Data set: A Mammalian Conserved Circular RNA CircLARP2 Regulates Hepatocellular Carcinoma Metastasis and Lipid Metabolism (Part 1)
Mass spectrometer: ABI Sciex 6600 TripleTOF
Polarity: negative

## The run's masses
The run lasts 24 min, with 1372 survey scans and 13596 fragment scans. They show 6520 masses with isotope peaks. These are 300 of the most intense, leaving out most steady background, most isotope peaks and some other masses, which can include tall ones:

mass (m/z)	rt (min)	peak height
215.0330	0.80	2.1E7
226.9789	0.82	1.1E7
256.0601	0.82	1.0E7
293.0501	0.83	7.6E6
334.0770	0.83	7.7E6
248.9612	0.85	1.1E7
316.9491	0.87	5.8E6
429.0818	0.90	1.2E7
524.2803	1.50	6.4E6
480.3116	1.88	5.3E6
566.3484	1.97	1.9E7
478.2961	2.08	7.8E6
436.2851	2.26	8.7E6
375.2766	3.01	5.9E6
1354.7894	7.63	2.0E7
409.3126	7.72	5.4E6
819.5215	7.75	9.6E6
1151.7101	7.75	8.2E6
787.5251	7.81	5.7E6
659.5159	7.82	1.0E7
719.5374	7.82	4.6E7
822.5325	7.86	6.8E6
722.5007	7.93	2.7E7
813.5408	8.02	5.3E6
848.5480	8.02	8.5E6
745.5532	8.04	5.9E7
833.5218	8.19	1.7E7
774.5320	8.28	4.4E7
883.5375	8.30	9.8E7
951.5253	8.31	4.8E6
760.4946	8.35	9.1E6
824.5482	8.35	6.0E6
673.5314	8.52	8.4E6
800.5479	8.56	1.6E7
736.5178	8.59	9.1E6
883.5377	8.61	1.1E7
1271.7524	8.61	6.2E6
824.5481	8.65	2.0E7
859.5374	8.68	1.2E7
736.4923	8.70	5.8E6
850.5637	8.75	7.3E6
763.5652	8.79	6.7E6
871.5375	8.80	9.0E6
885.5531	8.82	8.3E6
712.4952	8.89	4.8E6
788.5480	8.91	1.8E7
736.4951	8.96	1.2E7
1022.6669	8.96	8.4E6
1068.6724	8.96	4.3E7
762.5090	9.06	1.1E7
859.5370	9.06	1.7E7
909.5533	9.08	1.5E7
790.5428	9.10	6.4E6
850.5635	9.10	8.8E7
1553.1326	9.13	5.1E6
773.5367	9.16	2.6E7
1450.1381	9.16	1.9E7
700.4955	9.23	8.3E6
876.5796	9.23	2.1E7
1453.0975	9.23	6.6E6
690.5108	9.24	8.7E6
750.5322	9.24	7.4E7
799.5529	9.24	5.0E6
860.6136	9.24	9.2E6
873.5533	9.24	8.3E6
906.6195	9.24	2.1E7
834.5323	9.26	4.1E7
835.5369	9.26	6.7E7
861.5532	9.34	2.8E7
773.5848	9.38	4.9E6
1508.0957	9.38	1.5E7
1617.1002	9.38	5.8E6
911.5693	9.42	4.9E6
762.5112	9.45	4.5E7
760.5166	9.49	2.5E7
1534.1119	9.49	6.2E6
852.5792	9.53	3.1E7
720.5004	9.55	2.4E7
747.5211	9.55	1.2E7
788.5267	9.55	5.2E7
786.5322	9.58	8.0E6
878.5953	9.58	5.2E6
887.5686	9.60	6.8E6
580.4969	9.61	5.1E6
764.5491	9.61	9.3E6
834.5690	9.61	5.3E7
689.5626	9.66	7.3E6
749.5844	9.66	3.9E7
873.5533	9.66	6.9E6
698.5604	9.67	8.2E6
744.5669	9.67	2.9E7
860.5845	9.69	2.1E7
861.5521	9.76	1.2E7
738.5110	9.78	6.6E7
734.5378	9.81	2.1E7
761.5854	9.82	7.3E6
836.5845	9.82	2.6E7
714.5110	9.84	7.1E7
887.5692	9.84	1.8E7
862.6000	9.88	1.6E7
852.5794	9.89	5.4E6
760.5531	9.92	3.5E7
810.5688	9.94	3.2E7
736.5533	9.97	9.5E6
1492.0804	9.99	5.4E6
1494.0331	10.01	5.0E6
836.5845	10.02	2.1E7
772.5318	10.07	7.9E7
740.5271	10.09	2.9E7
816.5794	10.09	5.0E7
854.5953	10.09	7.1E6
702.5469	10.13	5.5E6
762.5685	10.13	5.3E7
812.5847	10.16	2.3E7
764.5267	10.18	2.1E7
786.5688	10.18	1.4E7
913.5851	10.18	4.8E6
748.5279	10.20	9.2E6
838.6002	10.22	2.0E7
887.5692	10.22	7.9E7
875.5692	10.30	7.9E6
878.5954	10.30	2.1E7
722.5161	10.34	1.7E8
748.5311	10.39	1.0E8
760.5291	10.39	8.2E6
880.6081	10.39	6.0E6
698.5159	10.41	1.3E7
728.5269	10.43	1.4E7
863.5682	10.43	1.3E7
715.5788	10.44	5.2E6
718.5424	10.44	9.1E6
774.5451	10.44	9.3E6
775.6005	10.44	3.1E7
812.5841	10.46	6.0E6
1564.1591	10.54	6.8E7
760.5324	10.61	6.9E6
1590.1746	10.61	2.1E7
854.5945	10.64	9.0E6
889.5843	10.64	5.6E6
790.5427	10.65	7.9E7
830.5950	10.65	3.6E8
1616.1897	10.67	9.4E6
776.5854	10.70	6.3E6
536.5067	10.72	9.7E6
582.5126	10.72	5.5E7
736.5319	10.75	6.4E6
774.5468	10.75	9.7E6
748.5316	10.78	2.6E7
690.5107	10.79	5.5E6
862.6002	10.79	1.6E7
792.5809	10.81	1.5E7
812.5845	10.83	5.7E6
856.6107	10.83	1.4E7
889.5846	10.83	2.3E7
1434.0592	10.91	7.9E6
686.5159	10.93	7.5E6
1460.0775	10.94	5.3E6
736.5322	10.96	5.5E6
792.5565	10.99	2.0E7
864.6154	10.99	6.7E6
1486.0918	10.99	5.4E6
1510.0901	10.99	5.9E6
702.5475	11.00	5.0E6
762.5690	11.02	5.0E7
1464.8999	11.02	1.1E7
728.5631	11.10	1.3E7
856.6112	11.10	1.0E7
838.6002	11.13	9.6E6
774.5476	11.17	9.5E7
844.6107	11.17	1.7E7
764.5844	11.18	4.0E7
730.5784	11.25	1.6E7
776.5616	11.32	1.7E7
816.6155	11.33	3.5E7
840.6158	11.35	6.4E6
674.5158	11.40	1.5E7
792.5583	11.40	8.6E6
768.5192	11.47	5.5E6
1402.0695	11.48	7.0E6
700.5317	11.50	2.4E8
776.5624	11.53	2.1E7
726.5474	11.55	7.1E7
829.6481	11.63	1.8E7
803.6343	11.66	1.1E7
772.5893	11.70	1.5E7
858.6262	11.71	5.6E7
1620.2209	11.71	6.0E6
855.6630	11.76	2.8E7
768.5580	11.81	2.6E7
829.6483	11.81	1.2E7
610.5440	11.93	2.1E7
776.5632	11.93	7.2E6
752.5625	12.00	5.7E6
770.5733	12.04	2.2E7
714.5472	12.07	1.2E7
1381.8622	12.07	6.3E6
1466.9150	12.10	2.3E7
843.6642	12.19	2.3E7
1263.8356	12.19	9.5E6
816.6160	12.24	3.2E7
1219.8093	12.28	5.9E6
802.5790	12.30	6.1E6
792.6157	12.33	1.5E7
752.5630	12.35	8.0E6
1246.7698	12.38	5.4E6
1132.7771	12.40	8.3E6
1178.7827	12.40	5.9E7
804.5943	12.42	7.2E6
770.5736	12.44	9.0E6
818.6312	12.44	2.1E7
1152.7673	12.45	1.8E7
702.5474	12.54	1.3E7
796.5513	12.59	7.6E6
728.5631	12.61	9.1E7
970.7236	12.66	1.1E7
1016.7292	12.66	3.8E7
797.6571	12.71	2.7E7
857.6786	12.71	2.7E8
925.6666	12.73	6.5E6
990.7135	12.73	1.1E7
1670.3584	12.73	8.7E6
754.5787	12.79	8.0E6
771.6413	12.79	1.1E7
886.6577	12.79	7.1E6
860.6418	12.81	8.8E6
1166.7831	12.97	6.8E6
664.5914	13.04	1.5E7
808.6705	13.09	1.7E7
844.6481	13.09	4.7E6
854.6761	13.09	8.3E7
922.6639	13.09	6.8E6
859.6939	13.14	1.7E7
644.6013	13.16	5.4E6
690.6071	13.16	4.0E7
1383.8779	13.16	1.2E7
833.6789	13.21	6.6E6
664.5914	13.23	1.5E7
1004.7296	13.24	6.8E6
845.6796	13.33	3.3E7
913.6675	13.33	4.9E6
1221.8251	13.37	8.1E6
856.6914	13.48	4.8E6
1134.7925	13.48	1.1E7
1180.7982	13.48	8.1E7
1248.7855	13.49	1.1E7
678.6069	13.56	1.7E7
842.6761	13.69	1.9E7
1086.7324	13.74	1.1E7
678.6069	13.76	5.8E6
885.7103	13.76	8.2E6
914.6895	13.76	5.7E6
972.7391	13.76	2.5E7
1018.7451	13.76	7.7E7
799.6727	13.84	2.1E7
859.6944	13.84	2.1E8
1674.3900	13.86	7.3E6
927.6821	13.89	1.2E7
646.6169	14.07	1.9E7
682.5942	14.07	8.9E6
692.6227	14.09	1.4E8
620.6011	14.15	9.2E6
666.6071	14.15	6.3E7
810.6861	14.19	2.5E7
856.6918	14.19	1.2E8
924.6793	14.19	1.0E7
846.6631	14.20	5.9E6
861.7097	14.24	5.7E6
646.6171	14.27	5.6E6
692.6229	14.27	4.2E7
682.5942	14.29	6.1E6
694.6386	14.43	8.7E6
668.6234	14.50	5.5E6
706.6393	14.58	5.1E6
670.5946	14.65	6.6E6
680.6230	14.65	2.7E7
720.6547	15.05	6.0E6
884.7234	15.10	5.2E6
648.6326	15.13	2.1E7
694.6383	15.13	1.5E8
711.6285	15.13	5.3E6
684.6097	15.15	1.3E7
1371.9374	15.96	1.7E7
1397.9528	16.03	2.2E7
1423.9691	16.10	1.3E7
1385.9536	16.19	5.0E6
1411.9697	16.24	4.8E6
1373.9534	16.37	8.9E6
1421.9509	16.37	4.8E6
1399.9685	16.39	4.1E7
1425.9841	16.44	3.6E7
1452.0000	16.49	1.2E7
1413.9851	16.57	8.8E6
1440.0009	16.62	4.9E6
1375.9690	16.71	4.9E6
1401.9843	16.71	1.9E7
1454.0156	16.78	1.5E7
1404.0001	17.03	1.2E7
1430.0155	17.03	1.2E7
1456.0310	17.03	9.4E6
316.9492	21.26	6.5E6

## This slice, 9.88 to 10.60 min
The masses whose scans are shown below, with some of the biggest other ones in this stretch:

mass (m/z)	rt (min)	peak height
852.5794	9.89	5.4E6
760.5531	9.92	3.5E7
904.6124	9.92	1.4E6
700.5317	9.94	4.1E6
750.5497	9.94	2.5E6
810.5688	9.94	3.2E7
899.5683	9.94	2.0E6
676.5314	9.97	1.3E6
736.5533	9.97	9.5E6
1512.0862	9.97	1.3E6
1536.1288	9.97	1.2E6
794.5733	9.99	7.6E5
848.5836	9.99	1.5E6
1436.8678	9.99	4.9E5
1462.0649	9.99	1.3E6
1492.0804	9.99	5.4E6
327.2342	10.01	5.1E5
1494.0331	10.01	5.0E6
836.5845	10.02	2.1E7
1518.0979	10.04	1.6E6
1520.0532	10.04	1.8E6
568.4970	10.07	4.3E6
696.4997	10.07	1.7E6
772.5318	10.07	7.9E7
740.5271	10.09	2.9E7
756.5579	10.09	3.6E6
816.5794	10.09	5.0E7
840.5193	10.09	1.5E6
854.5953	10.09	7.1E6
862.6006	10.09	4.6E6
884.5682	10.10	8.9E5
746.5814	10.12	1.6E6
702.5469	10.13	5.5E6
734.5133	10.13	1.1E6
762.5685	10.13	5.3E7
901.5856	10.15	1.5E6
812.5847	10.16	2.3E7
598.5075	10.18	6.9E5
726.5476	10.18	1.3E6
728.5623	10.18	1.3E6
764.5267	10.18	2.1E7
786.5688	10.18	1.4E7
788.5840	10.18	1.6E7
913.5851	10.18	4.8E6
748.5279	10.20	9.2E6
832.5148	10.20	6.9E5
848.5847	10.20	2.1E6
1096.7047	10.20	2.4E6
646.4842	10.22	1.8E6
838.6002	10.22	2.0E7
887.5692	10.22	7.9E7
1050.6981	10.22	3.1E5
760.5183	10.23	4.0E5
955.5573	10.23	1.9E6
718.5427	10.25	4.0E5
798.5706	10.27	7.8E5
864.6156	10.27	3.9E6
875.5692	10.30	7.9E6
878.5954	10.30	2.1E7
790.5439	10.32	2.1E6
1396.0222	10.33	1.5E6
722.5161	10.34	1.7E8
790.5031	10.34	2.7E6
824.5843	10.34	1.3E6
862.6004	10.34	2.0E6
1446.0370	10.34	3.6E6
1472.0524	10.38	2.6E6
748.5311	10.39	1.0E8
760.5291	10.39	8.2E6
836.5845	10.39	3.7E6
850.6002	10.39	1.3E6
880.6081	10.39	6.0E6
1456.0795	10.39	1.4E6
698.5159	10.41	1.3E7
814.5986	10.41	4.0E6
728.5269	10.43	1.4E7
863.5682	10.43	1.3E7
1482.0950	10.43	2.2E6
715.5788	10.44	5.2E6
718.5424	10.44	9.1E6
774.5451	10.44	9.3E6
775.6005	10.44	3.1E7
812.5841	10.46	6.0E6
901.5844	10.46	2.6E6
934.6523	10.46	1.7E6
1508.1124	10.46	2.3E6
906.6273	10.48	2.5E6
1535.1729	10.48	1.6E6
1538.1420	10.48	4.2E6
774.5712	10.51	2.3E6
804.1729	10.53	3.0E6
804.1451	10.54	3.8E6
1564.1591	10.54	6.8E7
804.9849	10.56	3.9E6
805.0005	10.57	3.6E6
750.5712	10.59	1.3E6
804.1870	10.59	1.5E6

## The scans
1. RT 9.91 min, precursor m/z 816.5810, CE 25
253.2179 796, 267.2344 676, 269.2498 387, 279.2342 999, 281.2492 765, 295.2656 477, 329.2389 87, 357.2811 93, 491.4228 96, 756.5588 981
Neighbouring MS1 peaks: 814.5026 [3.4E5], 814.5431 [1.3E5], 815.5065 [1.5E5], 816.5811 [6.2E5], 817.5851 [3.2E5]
Fragments are those of a phosphatidylcholine. Mass fits PC 35:2, C43H82NO8P, as [M+HCOO]-. Sum composition; the individual chains are not resolved.
Assigned peaks: m/z 253.2179 C16H29O2-; m/z 267.2344 C17H31O2-; m/z 269.2498 C17H33O2-; m/z 279.2342 C18H31O2-; m/z 281.2492 C18H33O2-; m/z 295.2656 C19H35O2-; m/z 357.2811 C24H37O2-; m/z 756.5588 C42H79NO8P- (C2H4O2 lost)

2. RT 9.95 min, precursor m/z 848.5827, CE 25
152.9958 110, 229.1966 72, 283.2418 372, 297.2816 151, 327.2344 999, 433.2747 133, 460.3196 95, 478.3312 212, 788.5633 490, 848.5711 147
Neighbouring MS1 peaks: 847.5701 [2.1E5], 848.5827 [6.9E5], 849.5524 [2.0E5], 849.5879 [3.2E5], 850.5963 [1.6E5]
Likely formula C47H82NO7P ([M+HCOO]-, ion C48H83NO9P-). (p = 0.93). Likely class: Glycerophospholipids.
Assigned peaks: m/z 152.9958 C3H6O5P-; m/z 229.1966 C17H25-; m/z 297.2816 C19H37O2-; m/z 327.2344 C22H31O2-; m/z 433.2747 C22H42O6P-; m/z 478.3312 C24H49NO6P-; m/z 788.5633 C46H79NO7P- (C2H4O2 lost)

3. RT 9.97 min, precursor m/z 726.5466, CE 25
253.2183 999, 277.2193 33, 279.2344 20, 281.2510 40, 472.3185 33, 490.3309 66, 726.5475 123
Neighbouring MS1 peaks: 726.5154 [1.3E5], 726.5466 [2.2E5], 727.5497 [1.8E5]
Likely formula C41H78NO7P ([M-H]-, ion C41H77NO7P-). (p = 0.99). Likely class: Glycerophospholipids.
Assigned peaks: m/z 253.2183 C16H29O2-; m/z 490.3309 C25H49NO6P-; m/z 726.5475 precursor

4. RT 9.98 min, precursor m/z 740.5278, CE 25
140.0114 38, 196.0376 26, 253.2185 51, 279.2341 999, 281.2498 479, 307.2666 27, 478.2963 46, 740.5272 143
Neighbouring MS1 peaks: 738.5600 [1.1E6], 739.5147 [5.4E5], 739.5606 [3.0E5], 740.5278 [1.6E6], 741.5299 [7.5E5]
[M-H]- of PE 18:1_18:2, C41H76NO8P (rule-based lipid annotation). Chain lengths come from the fragments; sn-positions and double-bond positions are open.
Assigned peaks: m/z 253.2185 C16H29O2-; m/z 279.2341 C18H31O2-; m/z 281.2498 C18H33O2-; m/z 478.2963 C23H45NO7P-; m/z 740.5272 precursor

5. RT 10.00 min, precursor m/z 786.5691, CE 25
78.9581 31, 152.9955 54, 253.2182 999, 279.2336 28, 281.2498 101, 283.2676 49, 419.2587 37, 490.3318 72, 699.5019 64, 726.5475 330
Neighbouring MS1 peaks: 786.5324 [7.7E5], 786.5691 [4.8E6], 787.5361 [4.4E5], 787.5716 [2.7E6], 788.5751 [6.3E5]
Likely formula C42H80NO7P ([M+HCOO]-, ion C43H81NO9P-). (p = 0.98). Likely class: Glycerophospholipids.
Assigned peaks: m/z 152.9955 C3H6O5P-; m/z 253.2182 C16H29O2-; m/z 281.2498 C18H33O2-; m/z 490.3318 C25H49NO6P-; m/z 726.5475 C41H77NO7P- (C2H4O2 lost)

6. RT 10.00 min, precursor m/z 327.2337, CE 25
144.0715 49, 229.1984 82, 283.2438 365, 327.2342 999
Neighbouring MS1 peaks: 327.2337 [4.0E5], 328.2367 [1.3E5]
Elutes with scan 2, which has this ion among its fragments, so it may be a piece broken off in the ion source. From this scan alone: Tentative composition C22H31O2-. Possibly formed in the source. (p = 0.52).
Assigned peaks: m/z 283.2438 C21H31- (CO2 lost); m/z 327.2342 precursor

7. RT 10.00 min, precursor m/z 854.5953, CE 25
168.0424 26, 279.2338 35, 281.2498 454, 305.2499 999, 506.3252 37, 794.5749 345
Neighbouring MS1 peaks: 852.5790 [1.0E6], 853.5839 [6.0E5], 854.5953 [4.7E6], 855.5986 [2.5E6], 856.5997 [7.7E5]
[M+HCOO]- of PC 18:1_20:3, C46H84NO8P (rule-based lipid annotation).
Assigned peaks: m/z 281.2498 C18H33O2-; m/z 305.2499 C20H33O2-; m/z 794.5749 C45H81NO8P- (C2H4O2 lost)

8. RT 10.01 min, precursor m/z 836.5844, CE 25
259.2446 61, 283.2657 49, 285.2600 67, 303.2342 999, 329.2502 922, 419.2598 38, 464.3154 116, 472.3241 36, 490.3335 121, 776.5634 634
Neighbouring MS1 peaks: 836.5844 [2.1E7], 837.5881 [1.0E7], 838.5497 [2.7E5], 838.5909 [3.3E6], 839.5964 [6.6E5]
Tentatively the lipid PC O-38:6 (C46H82NO7P, [M+HCOO]-). (p = 0.53).
Assigned peaks: m/z 259.2446 C19H31-; m/z 283.2657 C18H35O2-; m/z 285.2600 C21H33-; m/z 303.2342 C20H31O2-; m/z 329.2502 C22H33O2-; m/z 464.3154 C23H47NO6P-; m/z 776.5634 C45H79NO7P- (C2H4O2 lost)

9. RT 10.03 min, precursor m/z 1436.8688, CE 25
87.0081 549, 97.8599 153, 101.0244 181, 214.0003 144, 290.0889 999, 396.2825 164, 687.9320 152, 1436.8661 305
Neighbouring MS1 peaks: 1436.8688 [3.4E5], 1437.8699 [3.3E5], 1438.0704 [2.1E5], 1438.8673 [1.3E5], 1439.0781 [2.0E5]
Tentative composition C71H126N3O26-. (p = 0.59).
Assigned peaks: m/z 101.0244 C4H5O3-; m/z 214.0003 C7H4NO7-; m/z 290.0889 C11H16NO8-; m/z 396.2825 C30H36-•; m/z 1436.8661 precursor
Ranked candidates for C71H127N3O26 [M-H]-: GM2 d20:0/20:2, CCCCCC=CCC=CCCCCCCCCCC(=O)NC(COC1OC(CO)C(OC2OC(CO)C(OC3OC(CO)C(O)C(O)C3NC(C)=O)C(OC3(C(=O)O)CC(O)C(NC(C)=O)C(C(O)C(O)CO)O3)C2O)C(O)C1O)C(O)CCCCCCCCCCCCCCCCC 22%; GM2 d18:0/22:2, CCCCCC=CCC=CCCCCCCCCCCCC(=O)NC(COC1OC(CO)C(OC2OC(CO)C(OC3OC(CO)C(O)C(O)C3NC(C)=O)C(OC3(C(=O)O)CC(O)C(NC(C)=O)C(C(O)C(O)CO)O3)C2O)C(O)C1O)C(O)CCCCCCCCCCCCCCC 15%; GM2 d18:1/22:1, CCCCCCCCC=CCCCCCCCCCCCC(=O)NC(COC1OC(CO)C(OC2OC(CO)C(OC3OC(CO)C(O)C(O)C3NC(C)=O)C(OC3(C(=O)O)CC(O)C(NC(C)=O)C(C(O)C(O)CO)O3)C2O)C(O)C1O)C(O)C=CCCCCCCCCCCCCC 11%; GM2 d20:1/20:1, CCCCCCCCC=CCCCCCCCCCC(=O)NC(COC1OC(CO)C(OC2OC(CO)C(OC3OC(CO)C(O)C(O)C3NC(C)=O)C(OC3(C(=O)O)CC(O)C(NC(C)=O)C(C(O)C(O)CO)O3)C2O)C(O)C1O)C(O)C=CCCCCCCCCCCCCCCC 10%; something else 42%

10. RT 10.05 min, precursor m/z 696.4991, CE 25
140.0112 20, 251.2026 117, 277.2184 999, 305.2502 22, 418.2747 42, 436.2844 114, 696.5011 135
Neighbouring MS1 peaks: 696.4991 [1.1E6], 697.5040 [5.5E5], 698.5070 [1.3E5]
Likely formula C39H72NO7P ([M-H]-, ion C39H71NO7P-). (p = 1.00). Likely class: Glycerophospholipids.
Assigned peaks: m/z 251.2026 C16H27O2-; m/z 277.2184 C18H29O2-; m/z 418.2747 C21H41NO5P-; m/z 436.2844 C21H43NO6P-; m/z 696.5011 precursor

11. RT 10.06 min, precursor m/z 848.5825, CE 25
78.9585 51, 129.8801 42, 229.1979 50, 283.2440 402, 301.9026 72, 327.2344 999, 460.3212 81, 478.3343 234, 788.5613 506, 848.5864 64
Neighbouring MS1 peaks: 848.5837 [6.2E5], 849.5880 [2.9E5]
Likely formula C47H82NO7P ([M+HCOO]-, ion C48H83NO9P-). (p = 0.95). Likely class: Glycerophospholipids.
Assigned peaks: m/z 78.9585 O3P-; m/z 229.1979 C17H25-; m/z 283.2440 C21H31-; m/z 327.2344 C22H31O2-; m/z 460.3212 C24H47NO5P-; m/z 478.3343 C31H44NO3-; m/z 788.5613 C46H79NO7P- (C2H4O2 lost); m/z 848.5864 precursor

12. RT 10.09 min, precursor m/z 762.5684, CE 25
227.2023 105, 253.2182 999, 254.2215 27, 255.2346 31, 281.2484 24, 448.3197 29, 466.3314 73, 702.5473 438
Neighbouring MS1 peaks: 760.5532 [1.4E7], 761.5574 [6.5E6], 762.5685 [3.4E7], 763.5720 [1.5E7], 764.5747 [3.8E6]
Tentatively the lipid PC O-32:1 (C40H80NO7P, [M+HCOO]-). (p = 0.67).
Assigned peaks: m/z 227.2023 C14H27O2-; m/z 253.2182 C16H29O2-; m/z 466.3314 C23H49NO6P-; m/z 702.5473 C39H77NO7P- (C2H4O2 lost)

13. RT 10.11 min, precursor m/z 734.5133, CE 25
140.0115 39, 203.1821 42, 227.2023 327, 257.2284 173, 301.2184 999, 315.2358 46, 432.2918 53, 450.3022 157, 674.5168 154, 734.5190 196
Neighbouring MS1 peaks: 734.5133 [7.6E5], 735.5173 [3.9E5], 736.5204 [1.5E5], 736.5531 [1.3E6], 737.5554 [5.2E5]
Tentative composition C42H73NO7P-.
Assigned peaks: m/z 203.1821 C15H23-; m/z 227.2023 C14H27O2-; m/z 257.2284 C19H29-; m/z 301.2184 C20H29O2-; m/z 734.5190 precursor

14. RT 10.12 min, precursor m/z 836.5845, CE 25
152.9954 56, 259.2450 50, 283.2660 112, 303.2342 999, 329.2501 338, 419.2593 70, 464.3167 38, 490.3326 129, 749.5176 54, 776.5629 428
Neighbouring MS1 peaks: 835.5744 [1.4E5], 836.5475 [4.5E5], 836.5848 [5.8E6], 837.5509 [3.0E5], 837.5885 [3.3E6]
Tentatively the lipid PC O-38:6 (C46H82NO7P, [M+HCOO]-). (p = 0.53).
Assigned peaks: m/z 152.9954 C3H6O5P-; m/z 283.2660 C18H35O2-; m/z 303.2342 C20H31O2-; m/z 329.2501 C22H33O2-; m/z 490.3326 C25H49NO6P-; m/z 776.5629 C45H79NO7P- (C2H4O2 lost)

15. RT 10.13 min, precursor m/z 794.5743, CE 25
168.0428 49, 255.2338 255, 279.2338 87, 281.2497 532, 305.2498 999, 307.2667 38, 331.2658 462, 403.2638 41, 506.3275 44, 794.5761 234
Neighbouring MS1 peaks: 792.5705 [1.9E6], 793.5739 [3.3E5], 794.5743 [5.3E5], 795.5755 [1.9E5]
Likely formula C45H82NO8P ([M-H]-, ion C45H81NO8P-). (p = 0.90). Likely class: Glycerophospholipids.
Assigned peaks: m/z 168.0428 C4H11NO4P-; m/z 255.2338 C16H31O2-; m/z 279.2338 C18H31O2-; m/z 281.2497 C18H33O2-; m/z 305.2498 C20H33O2-; m/z 331.2658 C22H35O2-; m/z 403.2638 C21H40O5P-; m/z 506.3275 C25H49NO7P-; m/z 794.5761 precursor

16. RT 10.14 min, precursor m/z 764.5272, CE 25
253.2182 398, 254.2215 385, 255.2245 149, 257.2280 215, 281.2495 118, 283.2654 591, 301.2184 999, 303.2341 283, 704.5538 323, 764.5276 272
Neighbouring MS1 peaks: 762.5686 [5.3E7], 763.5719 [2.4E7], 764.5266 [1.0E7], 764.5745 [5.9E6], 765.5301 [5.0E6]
Level 3: PE 18:0_20:5 | C43H76NO8P | [M-H]-. Chain lengths come from the fragments; sn-positions and double-bond positions are open.
Assigned peaks: m/z 253.2182 C16H29O2-; m/z 257.2280 C19H29-; m/z 281.2495 C18H33O2-; m/z 283.2654 C18H35O2-; m/z 301.2184 C20H29O2-; m/z 303.2341 C20H31O2-; m/z 764.5276 precursor

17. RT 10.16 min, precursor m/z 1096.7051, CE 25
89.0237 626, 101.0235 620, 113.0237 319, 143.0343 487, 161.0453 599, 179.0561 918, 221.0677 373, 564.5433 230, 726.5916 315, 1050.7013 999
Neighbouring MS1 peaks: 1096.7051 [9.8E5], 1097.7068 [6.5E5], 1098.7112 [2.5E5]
Ion formula C55H102NO20-; adduct and structure open.

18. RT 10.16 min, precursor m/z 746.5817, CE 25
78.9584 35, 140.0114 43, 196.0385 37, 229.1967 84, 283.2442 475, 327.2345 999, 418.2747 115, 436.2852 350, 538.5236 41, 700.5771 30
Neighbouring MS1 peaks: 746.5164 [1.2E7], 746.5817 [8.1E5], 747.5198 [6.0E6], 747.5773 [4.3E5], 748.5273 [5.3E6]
Tentative composition C41H80NO10-. (p = 0.69) The spectrum may be mixed.
Assigned peaks: m/z 229.1967 C17H25-; m/z 283.2442 C21H31-; m/z 327.2345 C22H31O2-; m/z 538.5236 C34H68NO3-

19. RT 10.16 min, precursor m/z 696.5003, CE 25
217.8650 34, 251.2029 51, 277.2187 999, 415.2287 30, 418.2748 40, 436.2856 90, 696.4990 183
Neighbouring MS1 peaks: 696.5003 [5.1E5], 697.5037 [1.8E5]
Likely formula C39H72NO7P ([M-H]-, ion C39H71NO7P-). (p = 1.00). Likely class: Glycerophospholipids.
Assigned peaks: m/z 251.2029 C16H27O2-; m/z 277.2187 C18H29O2-; m/z 436.2856 C21H43NO6P-; m/z 696.4990 precursor

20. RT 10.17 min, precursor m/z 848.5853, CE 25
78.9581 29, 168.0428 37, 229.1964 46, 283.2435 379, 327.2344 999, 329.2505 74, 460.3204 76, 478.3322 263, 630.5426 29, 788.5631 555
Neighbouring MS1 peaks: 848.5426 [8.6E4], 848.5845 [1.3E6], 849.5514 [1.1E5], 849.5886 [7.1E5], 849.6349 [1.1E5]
Likely formula C47H82NO7P ([M+HCOO]-, ion C48H83NO9P-). (p = 0.95). Likely class: Glycerophospholipids.
Assigned peaks: m/z 229.1964 C17H25-; m/z 283.2435 C21H31-; m/z 327.2344 C22H31O2-; m/z 329.2505 C22H33O2-; m/z 460.3204 C24H47NO5P-; m/z 478.3322 C24H49NO6P-; m/z 788.5631 C46H79NO7P- (C2H4O2 lost)

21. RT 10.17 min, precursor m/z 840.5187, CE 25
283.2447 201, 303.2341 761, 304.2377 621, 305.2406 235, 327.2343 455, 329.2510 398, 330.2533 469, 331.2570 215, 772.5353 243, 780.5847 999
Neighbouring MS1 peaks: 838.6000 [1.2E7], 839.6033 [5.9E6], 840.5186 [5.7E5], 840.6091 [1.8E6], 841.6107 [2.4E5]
Ion formula C46H76NNaO9P-; adduct and structure open. This ion alone may not settle the call. The spectrum may be mixed.

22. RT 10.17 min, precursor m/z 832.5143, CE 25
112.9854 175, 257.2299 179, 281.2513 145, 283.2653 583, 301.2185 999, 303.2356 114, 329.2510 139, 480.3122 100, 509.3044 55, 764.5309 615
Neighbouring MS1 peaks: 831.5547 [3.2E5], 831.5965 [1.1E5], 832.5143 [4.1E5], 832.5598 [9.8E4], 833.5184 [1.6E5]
Comes out with scan 16, and the two masses fit one molecule, C43H76NO8P, as [M-H]- there and [M-H+HCOONa]- here. Tentatively the lipid PE 38:5 (C43H76NO8P, [M-H+HCOONa]-). This ion alone may not settle the call. (p = 0.60).
Assigned peaks: m/z 112.9854 C2H2NaO4-; m/z 283.2653 C18H35O2-; m/z 301.2185 C20H29O2-

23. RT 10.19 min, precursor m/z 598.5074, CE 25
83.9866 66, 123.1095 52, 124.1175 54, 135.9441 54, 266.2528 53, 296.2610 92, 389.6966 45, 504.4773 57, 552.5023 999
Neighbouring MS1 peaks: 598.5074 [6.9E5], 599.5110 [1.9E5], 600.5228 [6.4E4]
Ion formula C35H68NO6-; adduct and structure open. A better scan would help confirm this. (p = 0.97).
Assigned peaks: m/z 296.2610 C18H34NO2-; m/z 552.5023 C34H66NO4- (CH2O2 lost)

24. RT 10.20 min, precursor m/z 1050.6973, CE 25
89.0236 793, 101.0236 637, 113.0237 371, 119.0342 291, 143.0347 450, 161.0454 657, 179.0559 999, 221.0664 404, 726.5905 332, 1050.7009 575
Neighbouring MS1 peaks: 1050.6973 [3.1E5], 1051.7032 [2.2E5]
Tentative composition C54H100NO18-. This ion alone may not settle the call. (p = 0.71).
Assigned peaks: m/z 143.0347 C6H7O4-; m/z 161.0454 C6H9O5-; m/z 179.0559 C6H11O6-; m/z 221.0664 C8H13O7-; m/z 726.5905 C42H80NO8-; m/z 1050.7009 precursor

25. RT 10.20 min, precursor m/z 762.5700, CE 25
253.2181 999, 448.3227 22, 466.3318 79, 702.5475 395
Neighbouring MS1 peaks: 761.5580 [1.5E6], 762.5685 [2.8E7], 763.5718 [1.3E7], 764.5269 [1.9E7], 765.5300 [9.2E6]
Tentatively the lipid PC O-32:1 (C40H80NO7P, [M+HCOO]-). (p = 0.67).
Assigned peaks: m/z 253.2181 C16H29O2-; m/z 466.3318 C23H49NO6P-; m/z 702.5475 C39H77NO7P- (C2H4O2 lost)

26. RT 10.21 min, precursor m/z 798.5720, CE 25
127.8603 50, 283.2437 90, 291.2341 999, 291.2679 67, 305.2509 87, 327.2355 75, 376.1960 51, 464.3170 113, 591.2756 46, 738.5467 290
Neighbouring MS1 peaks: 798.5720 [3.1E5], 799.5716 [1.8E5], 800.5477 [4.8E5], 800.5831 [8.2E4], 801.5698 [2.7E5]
Tentative composition C44H81NO9P-. (p = 0.44).
Assigned peaks: m/z 283.2437 C21H31-; m/z 291.2341 C19H31O2-; m/z 464.3170 C23H47NO6P-; m/z 738.5467 C42H77NO7P- (C2H4O2 lost)

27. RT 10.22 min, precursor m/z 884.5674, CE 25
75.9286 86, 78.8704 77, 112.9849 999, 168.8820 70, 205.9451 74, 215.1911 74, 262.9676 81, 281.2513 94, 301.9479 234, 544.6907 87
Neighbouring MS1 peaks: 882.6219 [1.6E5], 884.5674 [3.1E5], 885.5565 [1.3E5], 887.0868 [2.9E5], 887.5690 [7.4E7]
This mass peaks at the same time as that of scan 1, and together they fit one molecule, C43H82NO8P, as [M+HCOO]- there and [M+HCOO+HCOONa]- here. So this ion is probably C45H84NNaO12P-.

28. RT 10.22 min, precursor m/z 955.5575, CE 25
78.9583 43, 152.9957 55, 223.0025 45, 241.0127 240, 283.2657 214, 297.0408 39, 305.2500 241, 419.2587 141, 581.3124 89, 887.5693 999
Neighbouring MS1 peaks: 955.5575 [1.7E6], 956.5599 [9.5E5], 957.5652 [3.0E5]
Lipid PI 38:3 (C47H85O13P, [M-H+HCOONa]-); chains and positions are not fixed. This ion alone may not settle the call. (p = 0.92).
Assigned peaks: m/z 283.2657 C18H35O2-; m/z 305.2500 C20H33O2-; m/z 581.3124 C27H50O11P-; m/z 887.5693 C47H84O13P- (CHNaO2 lost)

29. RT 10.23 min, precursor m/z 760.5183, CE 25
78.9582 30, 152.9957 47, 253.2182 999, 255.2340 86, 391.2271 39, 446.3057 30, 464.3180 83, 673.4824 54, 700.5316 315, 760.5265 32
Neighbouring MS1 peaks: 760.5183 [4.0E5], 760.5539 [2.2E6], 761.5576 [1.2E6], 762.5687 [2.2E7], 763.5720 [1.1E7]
Tentative composition C40H75NO10P-. This ion alone may not settle the call. (p = 0.74) The spectrum may be mixed.
Assigned peaks: m/z 152.9957 C3H6O5P-; m/z 253.2182 C16H29O2-; m/z 255.2340 C16H31O2-; m/z 673.4824 C37H70O8P- (C3H5NO2 lost)

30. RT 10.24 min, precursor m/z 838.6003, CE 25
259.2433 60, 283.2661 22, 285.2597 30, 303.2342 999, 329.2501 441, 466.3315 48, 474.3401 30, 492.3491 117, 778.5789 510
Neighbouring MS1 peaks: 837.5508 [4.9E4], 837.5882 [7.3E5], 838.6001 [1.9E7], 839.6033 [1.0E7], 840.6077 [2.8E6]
Likely formula C46H84NO7P ([M+HCOO]-, ion C47H85NO9P-). (p = 0.95). Likely class: Glycerophospholipids.
Assigned peaks: m/z 259.2433 C19H31-; m/z 303.2342 C20H31O2-; m/z 329.2501 C22H33O2-; m/z 466.3315 C23H49NO6P-; m/z 778.5789 C45H81NO7P- (C2H4O2 lost)

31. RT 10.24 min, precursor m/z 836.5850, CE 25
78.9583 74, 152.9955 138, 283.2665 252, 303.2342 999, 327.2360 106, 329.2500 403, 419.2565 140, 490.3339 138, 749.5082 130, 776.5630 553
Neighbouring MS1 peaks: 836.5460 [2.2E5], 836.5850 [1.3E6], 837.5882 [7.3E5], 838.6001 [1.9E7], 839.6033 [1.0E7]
Tentatively the lipid PC O-38:6 (C46H82NO7P, [M+HCOO]-). (p = 0.53).
Assigned peaks: m/z 152.9955 C3H6O5P-; m/z 303.2342 C20H31O2-; m/z 329.2500 C22H33O2-; m/z 776.5630 C45H79NO7P- (C2H4O2 lost)

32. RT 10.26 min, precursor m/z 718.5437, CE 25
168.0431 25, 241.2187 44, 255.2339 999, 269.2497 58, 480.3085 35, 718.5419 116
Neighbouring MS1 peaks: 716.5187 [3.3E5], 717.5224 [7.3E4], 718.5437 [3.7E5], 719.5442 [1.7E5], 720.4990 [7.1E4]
Likely the lipid PE 34:0 (C39H78NO8P, [M-H]-). (p = 0.89).
Assigned peaks: m/z 241.2187 C15H29O2-; m/z 255.2339 C16H31O2-; m/z 269.2497 C17H33O2-; m/z 718.5419 precursor

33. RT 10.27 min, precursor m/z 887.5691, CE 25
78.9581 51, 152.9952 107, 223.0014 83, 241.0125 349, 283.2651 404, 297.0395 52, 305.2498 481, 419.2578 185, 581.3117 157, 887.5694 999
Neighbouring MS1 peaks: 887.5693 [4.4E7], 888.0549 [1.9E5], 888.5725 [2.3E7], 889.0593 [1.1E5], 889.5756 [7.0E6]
Appears at about the same time as scan 28, and together they fit one molecule, C47H85O13P, as [M-H+HCOONa]- there and [M-H]- here. phosphatidylinositol; PI 18:0_20:3; C47H85O13P; [M-H]-.
Assigned peaks: m/z 223.0014 C6H8O7P-; m/z 241.0125 C6H10O8P-; m/z 283.2651 C18H35O2-; m/z 297.0395 C9H14O9P-; m/z 305.2498 C20H33O2-; m/z 419.2578 C21H40O6P-; m/z 581.3117 C27H50O11P-; m/z 887.5694 precursor

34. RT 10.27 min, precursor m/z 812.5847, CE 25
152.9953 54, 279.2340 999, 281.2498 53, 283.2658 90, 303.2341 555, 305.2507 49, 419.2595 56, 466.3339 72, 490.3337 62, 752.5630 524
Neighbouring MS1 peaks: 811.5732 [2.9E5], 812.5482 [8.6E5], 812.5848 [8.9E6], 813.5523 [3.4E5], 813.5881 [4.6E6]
Likely formula C44H82NO7P ([M+HCOO]-, ion C45H83NO9P-). (p = 0.75). Likely class: Glycerophospholipids.
Assigned peaks: m/z 152.9953 C3H6O5P-; m/z 279.2340 C18H31O2-; m/z 281.2498 C18H33O2-; m/z 283.2658 C18H35O2-; m/z 303.2341 C20H31O2-; m/z 419.2595 C28H35O3-; m/z 752.5630 C43H79NO7P- (C2H4O2 lost)

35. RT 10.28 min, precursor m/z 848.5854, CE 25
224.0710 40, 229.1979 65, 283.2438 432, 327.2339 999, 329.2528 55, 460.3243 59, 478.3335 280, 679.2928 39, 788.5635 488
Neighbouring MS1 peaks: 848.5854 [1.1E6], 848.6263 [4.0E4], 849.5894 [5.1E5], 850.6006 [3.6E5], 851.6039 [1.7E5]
Elutes with scan 34, and the two masses fit one molecule, C44H82NO7P, as [M+HCOO]- there and [M-H+CH3COONa]- here. Going by this scan only: Likely formula C47H82NO7P ([M+HCOO]-, ion C48H83NO9P-). (p = 0.95).
Assigned peaks: m/z 224.0710 C7H15NO5P-; m/z 229.1979 C17H25-; m/z 283.2438 C21H31-; m/z 327.2339 C22H31O2-; m/z 460.3243 C31H42NO2-; m/z 478.3335 C31H44NO3-; m/z 788.5635 C46H79NO7P- (C2H4O2 lost)

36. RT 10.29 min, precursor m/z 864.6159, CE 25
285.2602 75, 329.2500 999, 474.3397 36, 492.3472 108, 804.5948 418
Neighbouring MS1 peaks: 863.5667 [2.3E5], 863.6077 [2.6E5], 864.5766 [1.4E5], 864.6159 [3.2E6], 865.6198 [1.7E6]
Likely formula C48H86NO7P ([M+HCOO]-, ion C49H87NO9P-). (p = 0.97).
Assigned peaks: m/z 285.2602 C21H33-; m/z 329.2500 C22H33O2-; m/z 492.3472 C25H51NO6P-; m/z 804.5948 C47H83NO7P- (C2H4O2 lost)

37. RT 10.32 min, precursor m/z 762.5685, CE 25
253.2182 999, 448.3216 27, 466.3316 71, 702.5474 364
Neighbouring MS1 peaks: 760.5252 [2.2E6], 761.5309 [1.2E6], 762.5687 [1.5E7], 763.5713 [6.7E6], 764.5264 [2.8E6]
Tentatively the lipid PC O-32:1 (C40H80NO7P, [M+HCOO]-). (p = 0.67).
Assigned peaks: m/z 253.2182 C16H29O2-; m/z 466.3316 C23H49NO6P-; m/z 702.5474 C39H77NO7P- (C2H4O2 lost)

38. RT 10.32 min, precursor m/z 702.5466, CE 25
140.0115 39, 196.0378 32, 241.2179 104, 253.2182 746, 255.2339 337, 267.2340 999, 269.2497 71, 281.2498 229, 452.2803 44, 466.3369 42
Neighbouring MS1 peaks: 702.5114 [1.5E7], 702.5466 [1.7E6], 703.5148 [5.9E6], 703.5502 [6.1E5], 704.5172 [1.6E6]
This mass peaks at the same time as that of scan 12, whose fragments include this mass, so it may be a piece formed before the scan. Without that clue: Lipid PC O-31:1 (C39H78NO7P, [M-H]-); chains and positions are not fixed. (p = 0.93).
Assigned peaks: m/z 241.2179 C15H29O2-; m/z 253.2182 C16H29O2-; m/z 255.2339 C16H31O2-; m/z 267.2340 C17H31O2-; m/z 269.2497 C17H33O2-; m/z 281.2498 C18H33O2-; m/z 452.2803 C21H43NO7P-

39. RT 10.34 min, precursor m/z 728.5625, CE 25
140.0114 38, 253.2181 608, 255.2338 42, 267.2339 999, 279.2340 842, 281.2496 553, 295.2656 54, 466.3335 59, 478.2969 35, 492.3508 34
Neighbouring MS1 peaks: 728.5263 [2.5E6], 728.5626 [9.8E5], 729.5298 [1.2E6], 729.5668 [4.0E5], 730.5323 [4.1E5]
Likely formula C41H80NO7P ([M-H]-, ion C41H79NO7P-). (p = 0.94).
Assigned peaks: m/z 253.2181 C16H29O2-; m/z 255.2338 C16H31O2-; m/z 267.2339 C17H31O2-; m/z 279.2340 C18H31O2-; m/z 281.2496 C18H33O2-; m/z 295.2656 C19H35O2-

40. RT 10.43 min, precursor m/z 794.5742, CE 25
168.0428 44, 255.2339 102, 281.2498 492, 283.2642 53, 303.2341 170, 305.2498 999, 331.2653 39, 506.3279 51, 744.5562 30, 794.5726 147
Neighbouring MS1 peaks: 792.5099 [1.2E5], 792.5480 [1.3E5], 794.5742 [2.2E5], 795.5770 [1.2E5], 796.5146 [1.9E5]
Likely formula C45H82NO8P ([M-H]-, ion C45H81NO8P-). (p = 0.98). Likely class: Glycerophospholipids.
Assigned peaks: m/z 168.0428 C4H11NO4P-; m/z 255.2339 C16H31O2-; m/z 281.2498 C18H33O2-; m/z 303.2341 C20H31O2-; m/z 305.2498 C20H33O2-; m/z 506.3279 C25H49NO7P-; m/z 794.5726 precursor
Ranked candidates for C45H82NO8P [M-H]-: PE-NMe2(20:3(5Z,8Z,11Z)/18:1(11Z)), CCCCCCC=CCCCCCCCCCC(=O)OC(COC(=O)CCCC=CCC=CCC=CCCCCCCCC)COP(=O)(O)OCCN(C)C 20%; PE-NMe2(18:1(11Z)/20:3(8Z,11Z,14Z)), CCCCCC=CCC=CCC=CCCCCCCC(=O)OC(COC(=O)CCCCCCCCCC=CCCCCCC)COP(=O)(O)OCCN(C)C 16%; something else 64%

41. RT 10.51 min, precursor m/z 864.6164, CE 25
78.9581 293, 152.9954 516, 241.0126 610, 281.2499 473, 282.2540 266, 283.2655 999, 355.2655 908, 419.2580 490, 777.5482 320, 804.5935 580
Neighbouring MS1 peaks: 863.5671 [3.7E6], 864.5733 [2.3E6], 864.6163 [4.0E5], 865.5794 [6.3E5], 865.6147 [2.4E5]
Tentative composition C49H87NO9P-. The spectrum may be mixed.
Assigned peaks: m/z 152.9954 C3H6O5P-; m/z 241.0126 C6H10O8P-; m/z 281.2499 C18H33O2-; m/z 283.2655 C18H35O2-; m/z 355.2655 C24H35O2-; m/z 419.2580 C21H40O6P-; m/z 777.5482 C45H78O8P- (C4H9NO lost); m/z 804.5935 C47H83NO7P- (C2H4O2 lost)

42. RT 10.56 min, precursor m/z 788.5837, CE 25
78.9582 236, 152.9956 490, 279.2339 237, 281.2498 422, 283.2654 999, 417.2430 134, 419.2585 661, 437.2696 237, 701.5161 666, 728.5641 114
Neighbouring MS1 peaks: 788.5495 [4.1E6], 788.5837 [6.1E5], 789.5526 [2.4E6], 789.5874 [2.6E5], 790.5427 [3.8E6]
Tentative composition C43H83NO9P-. (p = 0.82) Likely class: Glycerophospholipids. The spectrum may be mixed.
Assigned peaks: m/z 152.9956 C3H6O5P-; m/z 279.2339 C18H31O2-; m/z 281.2498 C18H33O2-; m/z 283.2654 C18H35O2-; m/z 417.2430 C21H38O6P-; m/z 419.2585 C21H40O6P-; m/z 437.2696 C21H42O7P-; m/z 701.5161 C39H74O8P- (C4H9NO lost); m/z 728.5641 C41H79NO7P- (C2H4O2 lost)

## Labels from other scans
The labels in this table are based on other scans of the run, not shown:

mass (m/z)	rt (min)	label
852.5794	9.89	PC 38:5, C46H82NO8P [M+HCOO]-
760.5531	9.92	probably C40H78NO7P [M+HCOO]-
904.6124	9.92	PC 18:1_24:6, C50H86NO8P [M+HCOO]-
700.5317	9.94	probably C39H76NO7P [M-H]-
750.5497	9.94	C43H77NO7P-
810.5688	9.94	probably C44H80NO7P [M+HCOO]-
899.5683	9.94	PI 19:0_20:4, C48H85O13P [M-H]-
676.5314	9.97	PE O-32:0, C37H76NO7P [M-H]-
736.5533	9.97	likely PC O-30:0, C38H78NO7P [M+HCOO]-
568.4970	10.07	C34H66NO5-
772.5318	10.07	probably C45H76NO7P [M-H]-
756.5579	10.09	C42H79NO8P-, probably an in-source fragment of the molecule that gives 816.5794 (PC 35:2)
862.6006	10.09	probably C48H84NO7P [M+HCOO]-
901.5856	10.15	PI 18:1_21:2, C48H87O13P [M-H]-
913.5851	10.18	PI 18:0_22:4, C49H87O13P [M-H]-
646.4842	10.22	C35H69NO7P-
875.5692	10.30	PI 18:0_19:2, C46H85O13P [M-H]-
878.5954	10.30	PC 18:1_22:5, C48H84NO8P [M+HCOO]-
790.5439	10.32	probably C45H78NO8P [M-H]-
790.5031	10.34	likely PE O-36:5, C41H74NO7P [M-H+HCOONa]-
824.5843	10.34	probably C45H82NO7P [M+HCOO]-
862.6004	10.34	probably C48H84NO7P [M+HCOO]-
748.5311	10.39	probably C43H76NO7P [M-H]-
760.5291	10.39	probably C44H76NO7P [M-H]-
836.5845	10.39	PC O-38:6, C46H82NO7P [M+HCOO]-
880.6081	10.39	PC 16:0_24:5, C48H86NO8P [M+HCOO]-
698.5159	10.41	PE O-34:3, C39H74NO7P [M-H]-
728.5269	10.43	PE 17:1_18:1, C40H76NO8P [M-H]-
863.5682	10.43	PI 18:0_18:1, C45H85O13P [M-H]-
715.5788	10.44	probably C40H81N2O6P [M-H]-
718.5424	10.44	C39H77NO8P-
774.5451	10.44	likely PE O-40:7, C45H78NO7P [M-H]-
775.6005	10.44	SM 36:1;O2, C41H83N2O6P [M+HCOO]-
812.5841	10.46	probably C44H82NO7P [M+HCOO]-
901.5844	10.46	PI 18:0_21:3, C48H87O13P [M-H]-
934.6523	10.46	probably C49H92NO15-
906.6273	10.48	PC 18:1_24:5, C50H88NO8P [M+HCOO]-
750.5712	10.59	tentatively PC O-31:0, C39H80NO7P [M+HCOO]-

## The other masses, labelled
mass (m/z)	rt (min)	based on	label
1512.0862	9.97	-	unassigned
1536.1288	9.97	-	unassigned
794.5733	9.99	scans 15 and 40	probably C45H82NO8P [M-H]-
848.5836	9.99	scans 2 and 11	probably C47H82NO7P [M+HCOO]-
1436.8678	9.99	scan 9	tentatively C71H126N3O26-
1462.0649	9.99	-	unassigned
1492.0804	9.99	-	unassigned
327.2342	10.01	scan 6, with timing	C22H31O2-, probably an in-source fragment of the molecule that gives 848.5836 (C47H82NO7P)
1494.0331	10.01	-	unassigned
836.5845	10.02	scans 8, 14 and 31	tentatively PC O-38:6, C46H82NO7P [M+HCOO]-
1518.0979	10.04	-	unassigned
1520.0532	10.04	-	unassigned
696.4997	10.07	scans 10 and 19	probably C39H72NO7P [M-H]-
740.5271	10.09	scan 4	PE 18:1_18:2, C41H76NO8P [M-H]-
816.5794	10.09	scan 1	PC 35:2, C43H82NO8P [M+HCOO]-
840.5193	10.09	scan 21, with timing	probably [M-H+HCOONa]- of the molecule that gives 772.5318 (C45H76NO7P)
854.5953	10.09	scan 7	PC 18:1_20:3, C46H84NO8P [M+HCOO]-
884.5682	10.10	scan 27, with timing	probably [M+HCOO+HCOONa]- of the molecule that gives 816.5794 (PC 35:2)
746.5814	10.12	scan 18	tentatively C41H80NO10- (the spectrum may be mixed)
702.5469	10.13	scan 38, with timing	PC O-31:1, C39H78NO7P [M-H]-, though it may just be an in-source fragment of the molecule that gives 762.5685 (tentatively PC O-32:1)
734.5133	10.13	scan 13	tentatively C42H73NO7P-
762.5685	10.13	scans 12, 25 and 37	tentatively PC O-32:1, C40H80NO7P [M+HCOO]-
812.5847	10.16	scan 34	probably C44H82NO7P [M+HCOO]-
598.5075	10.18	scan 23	probably C35H68NO6-
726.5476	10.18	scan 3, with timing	C41H77NO7P-, probably an in-source fragment of the molecule that gives 786.5688 (C42H80NO7P)
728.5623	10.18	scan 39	probably C41H80NO7P [M-H]-
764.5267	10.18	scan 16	PE 18:0_20:5, C43H76NO8P [M-H]-
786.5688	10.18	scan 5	probably C42H80NO7P [M+HCOO]-
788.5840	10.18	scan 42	tentatively C43H83NO9P- (the spectrum may be mixed)
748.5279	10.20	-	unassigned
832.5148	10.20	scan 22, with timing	probably [M-H+HCOONa]- of the molecule that gives 764.5267 (PE 18:0_20:5)
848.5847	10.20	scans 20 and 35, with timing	probably C47H82NO7P [M+HCOO]-, though it may just be [M-H+CH3COONa]- of the molecule that gives 812.5847 (C44H82NO7P)
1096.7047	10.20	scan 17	probably C55H102NO20-
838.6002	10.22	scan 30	probably C46H84NO7P [M+HCOO]-
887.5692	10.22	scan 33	PI 18:0_20:3, C47H85O13P [M-H]-
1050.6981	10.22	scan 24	tentatively C54H100NO18-
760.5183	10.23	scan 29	tentatively C40H75NO10P- (the spectrum may be mixed)
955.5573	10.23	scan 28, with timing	probably [M-H+HCOONa]- of the molecule that gives 887.5692 (PI 18:0_20:3)
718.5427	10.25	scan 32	likely PE 34:0, C39H78NO8P [M-H]-
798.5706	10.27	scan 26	tentatively C44H81NO9P-
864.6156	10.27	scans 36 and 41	probably C48H86NO7P [M+HCOO]-
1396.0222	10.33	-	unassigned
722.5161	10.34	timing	probably [M-H]- of the molecule that gives 790.5031 (likely PE O-36:5)
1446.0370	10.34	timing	probably [2M-H]- of the molecule that gives 790.5031 (likely PE O-36:5)
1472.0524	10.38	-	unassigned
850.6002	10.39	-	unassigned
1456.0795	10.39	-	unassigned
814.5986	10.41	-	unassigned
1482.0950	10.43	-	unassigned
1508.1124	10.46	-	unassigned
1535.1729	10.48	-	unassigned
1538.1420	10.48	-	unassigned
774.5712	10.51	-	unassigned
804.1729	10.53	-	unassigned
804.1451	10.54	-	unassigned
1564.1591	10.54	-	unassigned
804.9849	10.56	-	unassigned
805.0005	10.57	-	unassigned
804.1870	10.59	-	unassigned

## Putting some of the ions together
- At 9.99 min, 2 masses probably come from one molecule, C47H82NO7P: 848.5836 [M+HCOO]- and 327.2342 fragment.
- At 10.07 min, 2 masses probably come from one molecule, C45H76NO7P: 772.5318 [M-H]- and 840.5193 [M-H+HCOONa]-.
- At 10.09 min, 3 masses probably come from one molecule, PC 35:2 (C43H82NO8P): 816.5794 [M+HCOO]-, 884.5682 [M+HCOO+HCOONa]- and 756.5579 fragment.
- At 10.18 min, 2 masses probably come from one molecule, PE 18:0_20:5 (C43H76NO8P): 764.5267 [M-H]- and 832.5148 [M-H+HCOONa]-.
- At 10.18 min, 2 masses probably come from one molecule, C42H80NO7P: 786.5688 [M+HCOO]- and 726.5476 fragment.
- At 10.22 min, 2 masses probably come from one molecule, PI 18:0_20:3 (C47H85O13P): 887.5692 [M-H]- and 955.5573 [M-H+HCOONa]-.
- At 10.34 min, 3 masses probably come from one molecule, likely PE O-36:5 (C41H74NO7P): 790.5031 [M-H+HCOONa]-, 722.5161 [M-H]- and 1446.0370 [2M-H]-.